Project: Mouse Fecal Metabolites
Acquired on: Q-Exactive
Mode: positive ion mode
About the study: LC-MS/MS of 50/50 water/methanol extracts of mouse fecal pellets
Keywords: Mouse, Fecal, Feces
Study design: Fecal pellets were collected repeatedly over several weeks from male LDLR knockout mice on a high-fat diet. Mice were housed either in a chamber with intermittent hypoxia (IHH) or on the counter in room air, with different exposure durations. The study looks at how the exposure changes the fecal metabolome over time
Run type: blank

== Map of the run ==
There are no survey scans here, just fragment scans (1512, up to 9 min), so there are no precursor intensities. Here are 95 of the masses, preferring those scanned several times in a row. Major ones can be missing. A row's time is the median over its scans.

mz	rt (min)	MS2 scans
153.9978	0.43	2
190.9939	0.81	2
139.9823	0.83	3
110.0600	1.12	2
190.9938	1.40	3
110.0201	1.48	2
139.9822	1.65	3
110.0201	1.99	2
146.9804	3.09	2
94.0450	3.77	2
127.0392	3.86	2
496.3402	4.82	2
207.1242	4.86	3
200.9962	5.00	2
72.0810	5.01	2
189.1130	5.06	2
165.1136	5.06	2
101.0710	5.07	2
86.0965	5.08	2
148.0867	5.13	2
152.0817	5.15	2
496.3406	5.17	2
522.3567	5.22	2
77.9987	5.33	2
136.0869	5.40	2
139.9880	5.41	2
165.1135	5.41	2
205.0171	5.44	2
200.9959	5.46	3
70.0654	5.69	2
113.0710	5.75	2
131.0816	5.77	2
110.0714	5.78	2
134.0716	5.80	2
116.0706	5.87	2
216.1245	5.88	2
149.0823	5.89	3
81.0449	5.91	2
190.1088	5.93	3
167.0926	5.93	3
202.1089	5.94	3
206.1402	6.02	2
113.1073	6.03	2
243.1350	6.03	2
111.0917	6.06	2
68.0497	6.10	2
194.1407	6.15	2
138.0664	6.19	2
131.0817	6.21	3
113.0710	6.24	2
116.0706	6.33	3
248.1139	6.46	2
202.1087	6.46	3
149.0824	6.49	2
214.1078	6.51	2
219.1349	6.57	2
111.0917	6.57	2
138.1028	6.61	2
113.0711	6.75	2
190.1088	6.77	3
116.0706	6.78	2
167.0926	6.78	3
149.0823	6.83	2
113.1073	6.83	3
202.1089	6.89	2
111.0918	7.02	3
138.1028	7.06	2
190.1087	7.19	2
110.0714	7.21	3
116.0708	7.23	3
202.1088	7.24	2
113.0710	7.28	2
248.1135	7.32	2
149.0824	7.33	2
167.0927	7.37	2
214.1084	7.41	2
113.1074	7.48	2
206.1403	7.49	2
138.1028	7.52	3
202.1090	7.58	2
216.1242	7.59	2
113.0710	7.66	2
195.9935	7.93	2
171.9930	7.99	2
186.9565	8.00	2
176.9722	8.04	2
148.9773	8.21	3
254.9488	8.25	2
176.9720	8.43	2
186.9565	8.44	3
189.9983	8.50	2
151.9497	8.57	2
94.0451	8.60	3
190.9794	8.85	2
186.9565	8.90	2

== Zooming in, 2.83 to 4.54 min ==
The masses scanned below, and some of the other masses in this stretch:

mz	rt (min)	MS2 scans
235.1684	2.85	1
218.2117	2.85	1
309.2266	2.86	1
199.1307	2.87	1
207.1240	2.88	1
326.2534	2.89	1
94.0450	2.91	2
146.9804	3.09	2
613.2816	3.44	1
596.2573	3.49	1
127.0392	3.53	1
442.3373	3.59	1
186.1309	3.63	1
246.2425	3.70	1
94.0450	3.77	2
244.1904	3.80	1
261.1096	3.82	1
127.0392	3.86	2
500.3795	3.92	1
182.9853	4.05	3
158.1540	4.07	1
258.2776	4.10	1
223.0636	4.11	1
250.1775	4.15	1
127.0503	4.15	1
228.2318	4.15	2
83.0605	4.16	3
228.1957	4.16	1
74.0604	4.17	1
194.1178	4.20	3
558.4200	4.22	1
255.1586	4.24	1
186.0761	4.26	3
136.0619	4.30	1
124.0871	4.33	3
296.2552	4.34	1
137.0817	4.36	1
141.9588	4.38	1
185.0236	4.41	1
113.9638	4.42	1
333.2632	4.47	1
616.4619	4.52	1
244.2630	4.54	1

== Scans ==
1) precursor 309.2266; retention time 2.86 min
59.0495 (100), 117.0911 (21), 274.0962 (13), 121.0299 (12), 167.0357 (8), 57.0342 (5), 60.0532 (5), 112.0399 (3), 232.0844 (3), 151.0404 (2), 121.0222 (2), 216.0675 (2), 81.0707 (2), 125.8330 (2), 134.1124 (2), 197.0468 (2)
Ion C15H33O6+, likely [M+H]+ of C15H32O6; structure open. Class: Organooxygen compounds.
Possible structures for C15H32O6 [M+H]+ (probability):
- PPG (5), CC(O)COC(C)COC(C)COC(C)COC(C)CO, p=0.28
- CC(O)COCC(C)OC(C)COCC(C)OC(C)CO, p=0.08
- CC(O)COC(C)COCC(C)OCC(C)OCC(C)O, p=0.04
- OCCCOCCCOCCCOCCCOCCCO, p=0.03
- something else, p=0.57
Peak assignments:
- 57.0342 C3H5O+
- 59.0495 C3H7O+
- 117.0911 C6H13O2+

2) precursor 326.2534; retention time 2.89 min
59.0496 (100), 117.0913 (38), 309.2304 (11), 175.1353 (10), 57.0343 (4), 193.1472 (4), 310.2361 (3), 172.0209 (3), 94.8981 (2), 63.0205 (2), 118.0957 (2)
Elutes with scan 1, and together they fit one molecule, C15H32O6, as [M+H]+ there and [M+NH4]+ here. Likely PPG (5), CC(O)COC(C)COC(C)COC(C)COC(C)CO (C15H32O6, [M+NH4]+). Class: Organooxygen compounds.
Possible structures for C15H32O6 [M+NH4]+ (probability):
- PPG (5), CC(O)COC(C)COC(C)COC(C)COC(C)CO, p=0.71
- OCCCOCCCOCCCOCCCOCCCO, p=0.09
- CC(O)COCC(C)OC(C)COCC(C)OC(C)CO, p=0.03
- something else, p=0.17
Peak assignments:
- 57.0343 C3H5O+
- 59.0496 C3H7O+
- 117.0913 C6H13O2+

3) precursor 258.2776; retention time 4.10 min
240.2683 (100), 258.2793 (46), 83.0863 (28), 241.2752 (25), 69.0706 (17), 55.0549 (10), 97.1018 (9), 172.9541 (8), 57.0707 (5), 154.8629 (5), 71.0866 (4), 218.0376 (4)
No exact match. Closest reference: 1-desoxymethylsphinganine (m17:0), CCCCCCCCCCCCCCCC(O)CN ([M+H]+ 272.2948), shifted by -14.0157 (-CH2). That gives C16H35NO ([M+H]+). Most simply one CH2 fewer (demethylated form or lower homolog), position undetermined.
Peak assignments:
- 55.0549 C4H7+
- 57.0707 C4H9+
- 69.0706 C5H9+
- 71.0866 C5H11+
- 83.0863 C6H11+
- 97.1018 C7H13+
- 240.2683 C16H34N+ (H2O lost)
- 258.2793 C16H36NO+ (precursor)

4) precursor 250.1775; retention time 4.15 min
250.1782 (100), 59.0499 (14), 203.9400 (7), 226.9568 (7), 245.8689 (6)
Ion formula C13H25NNaO2+; adduct and structure open. This ion alone may not settle the call.

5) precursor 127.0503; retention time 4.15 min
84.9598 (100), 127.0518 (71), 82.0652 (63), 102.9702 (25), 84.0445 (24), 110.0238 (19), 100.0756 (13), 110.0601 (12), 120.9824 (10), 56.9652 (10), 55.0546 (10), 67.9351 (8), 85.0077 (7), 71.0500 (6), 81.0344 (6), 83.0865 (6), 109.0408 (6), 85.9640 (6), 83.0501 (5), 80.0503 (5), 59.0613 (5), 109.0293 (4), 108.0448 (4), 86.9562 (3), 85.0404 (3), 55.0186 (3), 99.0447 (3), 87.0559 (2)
Precursor loses NH3 to 110.0238, HNCO to 84.0445. Fragments with one fitting formula: 110.0238 C5H4NO2+, 84.0445 C4H6NO+, 55.0546 C4H7+. Possible markers: 84.0445 (glutamate or glutamine fragment).

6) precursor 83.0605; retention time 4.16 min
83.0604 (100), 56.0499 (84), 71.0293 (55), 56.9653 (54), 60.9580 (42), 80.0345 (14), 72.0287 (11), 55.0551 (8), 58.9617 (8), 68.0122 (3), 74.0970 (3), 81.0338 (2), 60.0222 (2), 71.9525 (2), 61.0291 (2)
Ion formula C4H7N2+; adduct and structure open. This scan alone may not settle the call.

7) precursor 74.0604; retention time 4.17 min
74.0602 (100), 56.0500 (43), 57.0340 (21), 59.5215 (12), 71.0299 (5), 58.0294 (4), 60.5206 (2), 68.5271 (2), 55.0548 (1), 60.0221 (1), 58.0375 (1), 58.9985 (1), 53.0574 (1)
Ion C3H8NO+, likely [M+H]+ of C3H7NO; structure open.
Possible structures for C3H7NO [M+H]+ (probability):
- Aminoacetone, CC(=O)CN, p=0.26
- Propanamide, CCC(N)=O, p=0.04
- 3-Aminopropanal, NCCC=O, p=0.03
- something else, p=0.67
Peak assignments:
- 56.0500 C3H6N+ (H2O lost)
- 57.0340 C3H5O+ (NH3 lost)
- 58.0294 C2H4NO+ (CH4 lost)
- 74.0602 C3H8NO+ (precursor)

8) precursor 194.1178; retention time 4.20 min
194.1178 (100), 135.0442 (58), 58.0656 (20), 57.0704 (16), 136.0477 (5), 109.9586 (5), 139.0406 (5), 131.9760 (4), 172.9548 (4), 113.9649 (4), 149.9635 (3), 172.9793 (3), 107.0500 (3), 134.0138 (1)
Tentative composition C11H16NO2+.
Possible structures for C11H16NO2 [M]+ (probability):
- (3-carboxyphenyl)methyl-trimethylazanium, C[N+](C)(C)Cc1cccc(C(=O)O)c1, p=0.30
- (4-carboxyphenyl)methyl-trimethylazanium, C[N+](C)(C)Cc1ccc(C(=O)O)cc1, p=0.05
- something else, p=0.65
Peak assignments:
- 57.0704 C4H9+
- 58.0656 C3H8N+
- 107.0500 C7H7O+ (C4H9NO lost)
- 135.0442 C8H7O2+ (C3H9N lost)
- 194.1178 C11H16NO2+ (precursor)

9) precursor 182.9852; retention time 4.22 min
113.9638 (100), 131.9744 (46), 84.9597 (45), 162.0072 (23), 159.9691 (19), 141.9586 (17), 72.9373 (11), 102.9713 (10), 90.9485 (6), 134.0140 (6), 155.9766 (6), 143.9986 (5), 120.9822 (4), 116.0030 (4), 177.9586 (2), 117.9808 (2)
Likely inorganic or metal-containing ion.

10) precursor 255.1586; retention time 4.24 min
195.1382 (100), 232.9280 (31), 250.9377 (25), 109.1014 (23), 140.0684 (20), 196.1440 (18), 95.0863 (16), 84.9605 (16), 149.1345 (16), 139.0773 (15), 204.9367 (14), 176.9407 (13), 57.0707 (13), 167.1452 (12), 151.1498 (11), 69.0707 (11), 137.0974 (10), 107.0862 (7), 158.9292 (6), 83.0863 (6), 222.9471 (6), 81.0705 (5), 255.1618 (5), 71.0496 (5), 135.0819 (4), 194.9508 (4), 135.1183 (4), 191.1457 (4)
Ion formula C14H23O4+; adduct and structure open. This scan alone may not settle the call.

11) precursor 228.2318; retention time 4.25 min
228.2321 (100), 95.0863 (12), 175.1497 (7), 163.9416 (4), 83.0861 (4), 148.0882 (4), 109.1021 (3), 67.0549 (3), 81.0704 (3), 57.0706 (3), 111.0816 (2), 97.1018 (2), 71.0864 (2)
Tentative composition C14H30NO+.
Peak assignments:
- 57.0706 C4H9+
- 67.0549 C5H7+
- 71.0864 C5H11+
- 81.0704 C6H9+
- 83.0861 C6H11+
- 95.0863 C7H11+
- 97.1018 C7H13+
- 109.1021 C8H13+
- 111.0816 C7H11O+
- 228.2321 C14H30NO+ (precursor)

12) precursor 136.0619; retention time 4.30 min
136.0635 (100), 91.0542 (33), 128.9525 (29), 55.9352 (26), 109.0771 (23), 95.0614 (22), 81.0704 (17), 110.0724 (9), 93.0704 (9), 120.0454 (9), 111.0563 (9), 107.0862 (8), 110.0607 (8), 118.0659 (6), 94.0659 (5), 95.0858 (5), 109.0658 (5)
Tentative composition C5H6N5+.

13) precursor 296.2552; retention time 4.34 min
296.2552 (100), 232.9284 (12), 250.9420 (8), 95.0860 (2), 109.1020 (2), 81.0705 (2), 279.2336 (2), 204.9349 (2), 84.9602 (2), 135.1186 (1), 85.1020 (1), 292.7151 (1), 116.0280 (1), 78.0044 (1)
Likely inorganic or metal-containing ion. This scan alone may not settle the call.

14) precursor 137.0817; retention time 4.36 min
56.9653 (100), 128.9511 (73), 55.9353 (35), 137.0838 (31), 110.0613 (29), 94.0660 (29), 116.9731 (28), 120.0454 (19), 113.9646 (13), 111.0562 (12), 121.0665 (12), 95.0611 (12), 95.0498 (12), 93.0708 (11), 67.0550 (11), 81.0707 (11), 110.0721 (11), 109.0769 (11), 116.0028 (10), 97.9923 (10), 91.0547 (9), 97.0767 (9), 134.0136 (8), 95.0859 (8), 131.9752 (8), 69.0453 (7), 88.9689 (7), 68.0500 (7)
Tentative composition C6H9N4+. The call may need more than this one scan. Some main peaks are unassigned, so the spectrum may be mixed.

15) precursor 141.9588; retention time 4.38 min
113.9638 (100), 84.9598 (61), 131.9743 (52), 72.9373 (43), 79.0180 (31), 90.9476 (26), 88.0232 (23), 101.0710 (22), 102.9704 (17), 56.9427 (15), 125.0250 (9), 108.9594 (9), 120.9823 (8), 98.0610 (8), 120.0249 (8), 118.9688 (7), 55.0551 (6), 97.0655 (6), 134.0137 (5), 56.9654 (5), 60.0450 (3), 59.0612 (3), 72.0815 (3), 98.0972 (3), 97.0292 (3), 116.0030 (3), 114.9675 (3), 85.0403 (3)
Likely iron adduct ion: FeC3H4NO2+.

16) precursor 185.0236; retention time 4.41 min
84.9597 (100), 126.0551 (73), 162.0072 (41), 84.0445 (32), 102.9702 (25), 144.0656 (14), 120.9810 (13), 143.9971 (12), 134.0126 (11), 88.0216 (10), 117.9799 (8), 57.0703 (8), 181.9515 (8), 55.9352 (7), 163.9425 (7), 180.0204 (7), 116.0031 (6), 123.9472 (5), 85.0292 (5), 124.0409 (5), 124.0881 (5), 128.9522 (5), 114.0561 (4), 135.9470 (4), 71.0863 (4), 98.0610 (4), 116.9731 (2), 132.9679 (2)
No confident match or formula.

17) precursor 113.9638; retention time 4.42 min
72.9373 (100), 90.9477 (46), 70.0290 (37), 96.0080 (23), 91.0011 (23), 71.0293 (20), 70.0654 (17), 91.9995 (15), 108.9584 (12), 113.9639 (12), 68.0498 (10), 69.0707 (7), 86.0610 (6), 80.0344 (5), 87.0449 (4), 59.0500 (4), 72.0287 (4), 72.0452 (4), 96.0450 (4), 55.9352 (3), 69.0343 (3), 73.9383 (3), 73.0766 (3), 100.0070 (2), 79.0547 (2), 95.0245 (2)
Likely iron adduct ion: FeC2H4NO+.

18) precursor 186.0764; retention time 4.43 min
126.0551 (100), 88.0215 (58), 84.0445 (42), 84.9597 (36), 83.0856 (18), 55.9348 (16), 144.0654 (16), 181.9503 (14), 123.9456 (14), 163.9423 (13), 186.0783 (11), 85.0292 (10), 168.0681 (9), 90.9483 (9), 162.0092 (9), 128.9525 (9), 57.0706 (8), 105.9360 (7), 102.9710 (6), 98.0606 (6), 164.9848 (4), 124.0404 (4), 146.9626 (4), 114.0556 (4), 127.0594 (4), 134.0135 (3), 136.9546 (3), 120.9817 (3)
Ion formula C8H12NO4+; adduct and structure open. This scan alone may not settle the call.
Peak assignments:
- 57.0706 C4H9+
- 83.0856 C6H11+
- 84.0445 C4H6NO+
- 85.0292 C4H5O2+
- 98.0606 C5H8NO+ (C3H4O3 lost)
- 124.0404 C6H6NO2+ (C2H6O2 lost)
- 126.0551 C6H8NO2+ (C2H4O2 lost)
- 144.0654 C6H10NO3+ (C2H2O lost)
- 186.0783 C8H12NO4+ (precursor)

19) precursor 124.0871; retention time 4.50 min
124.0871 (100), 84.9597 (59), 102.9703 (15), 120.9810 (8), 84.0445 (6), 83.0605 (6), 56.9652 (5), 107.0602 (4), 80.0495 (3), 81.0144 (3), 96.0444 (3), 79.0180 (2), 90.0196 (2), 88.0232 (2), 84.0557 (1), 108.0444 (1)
Fragments with one fitting formula: 83.0605 C4H7N2+.

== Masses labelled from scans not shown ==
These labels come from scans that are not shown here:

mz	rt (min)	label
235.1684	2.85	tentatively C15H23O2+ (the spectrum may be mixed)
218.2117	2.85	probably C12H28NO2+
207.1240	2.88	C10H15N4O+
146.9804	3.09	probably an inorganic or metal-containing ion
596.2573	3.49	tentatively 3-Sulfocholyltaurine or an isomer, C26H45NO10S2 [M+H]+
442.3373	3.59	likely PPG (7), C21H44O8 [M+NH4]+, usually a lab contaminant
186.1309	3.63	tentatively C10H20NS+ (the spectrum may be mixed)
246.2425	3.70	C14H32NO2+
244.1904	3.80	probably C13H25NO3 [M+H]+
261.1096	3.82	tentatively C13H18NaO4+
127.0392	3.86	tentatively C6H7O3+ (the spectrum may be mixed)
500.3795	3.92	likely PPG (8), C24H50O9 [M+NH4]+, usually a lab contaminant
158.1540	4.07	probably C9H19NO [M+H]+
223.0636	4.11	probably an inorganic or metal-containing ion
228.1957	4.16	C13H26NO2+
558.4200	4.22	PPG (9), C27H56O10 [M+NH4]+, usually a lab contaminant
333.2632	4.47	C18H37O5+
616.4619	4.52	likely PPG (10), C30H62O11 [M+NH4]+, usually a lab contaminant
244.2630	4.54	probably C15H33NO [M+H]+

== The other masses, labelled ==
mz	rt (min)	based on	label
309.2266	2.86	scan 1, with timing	probably [M+H]+ of the molecule that gives 326.2534 (likely PPG (5)), usually a lab contaminant
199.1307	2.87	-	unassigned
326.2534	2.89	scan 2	likely PPG (5), C15H32O6 [M+NH4]+, usually a lab contaminant
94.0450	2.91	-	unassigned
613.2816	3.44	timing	probably [M+NH4]+ of the molecule that gives 596.2573 (tentatively 3-Sulfocholyltaurine or an isomer)
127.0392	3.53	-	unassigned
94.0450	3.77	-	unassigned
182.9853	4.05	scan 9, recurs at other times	probably an inorganic or metal-containing ion (perhaps background, or a peak's tail)
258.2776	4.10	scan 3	probably C16H35NO [M+H]+
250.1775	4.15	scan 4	probably C13H25NNaO2+
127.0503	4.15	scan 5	unassigned
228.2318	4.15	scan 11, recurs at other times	tentatively C14H30NO+ (perhaps background, or a peak's tail)
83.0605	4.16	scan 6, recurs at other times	probably C4H7N2+ (perhaps background, or a peak's tail)
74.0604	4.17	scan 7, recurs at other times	probably C3H7NO [M+H]+ (perhaps background, or a peak's tail)
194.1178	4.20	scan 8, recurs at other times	tentatively C11H16NO2+ (perhaps background, or a peak's tail)
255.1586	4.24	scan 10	probably C14H23O4+
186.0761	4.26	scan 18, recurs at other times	probably C8H12NO4+ (perhaps background, or a peak's tail)
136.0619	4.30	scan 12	tentatively C5H6N5+
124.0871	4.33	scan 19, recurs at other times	unassigned (perhaps background, or a peak's tail)
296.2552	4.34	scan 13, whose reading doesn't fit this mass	unassigned
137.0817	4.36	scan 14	tentatively C6H9N4+ (the spectrum may be mixed)
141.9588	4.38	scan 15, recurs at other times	probably an iron adduct ion (perhaps background, or a peak's tail)
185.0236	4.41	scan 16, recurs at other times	unassigned (perhaps background, or a peak's tail)
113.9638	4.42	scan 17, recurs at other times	probably an iron adduct ion (perhaps background, or a peak's tail)

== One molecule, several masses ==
- At 2.89 min, 2 masses probably come from one molecule, likely PPG (5) (C15H32O6), usually a lab contaminant: 326.2534 [M+NH4]+ and 309.2266 [M+H]+.
- At 3.49 min, 2 masses probably come from one molecule, tentatively 3-Sulfocholyltaurine or an isomer (C26H45NO10S2): 596.2573 [M+H]+ and 613.2816 [M+NH4]+.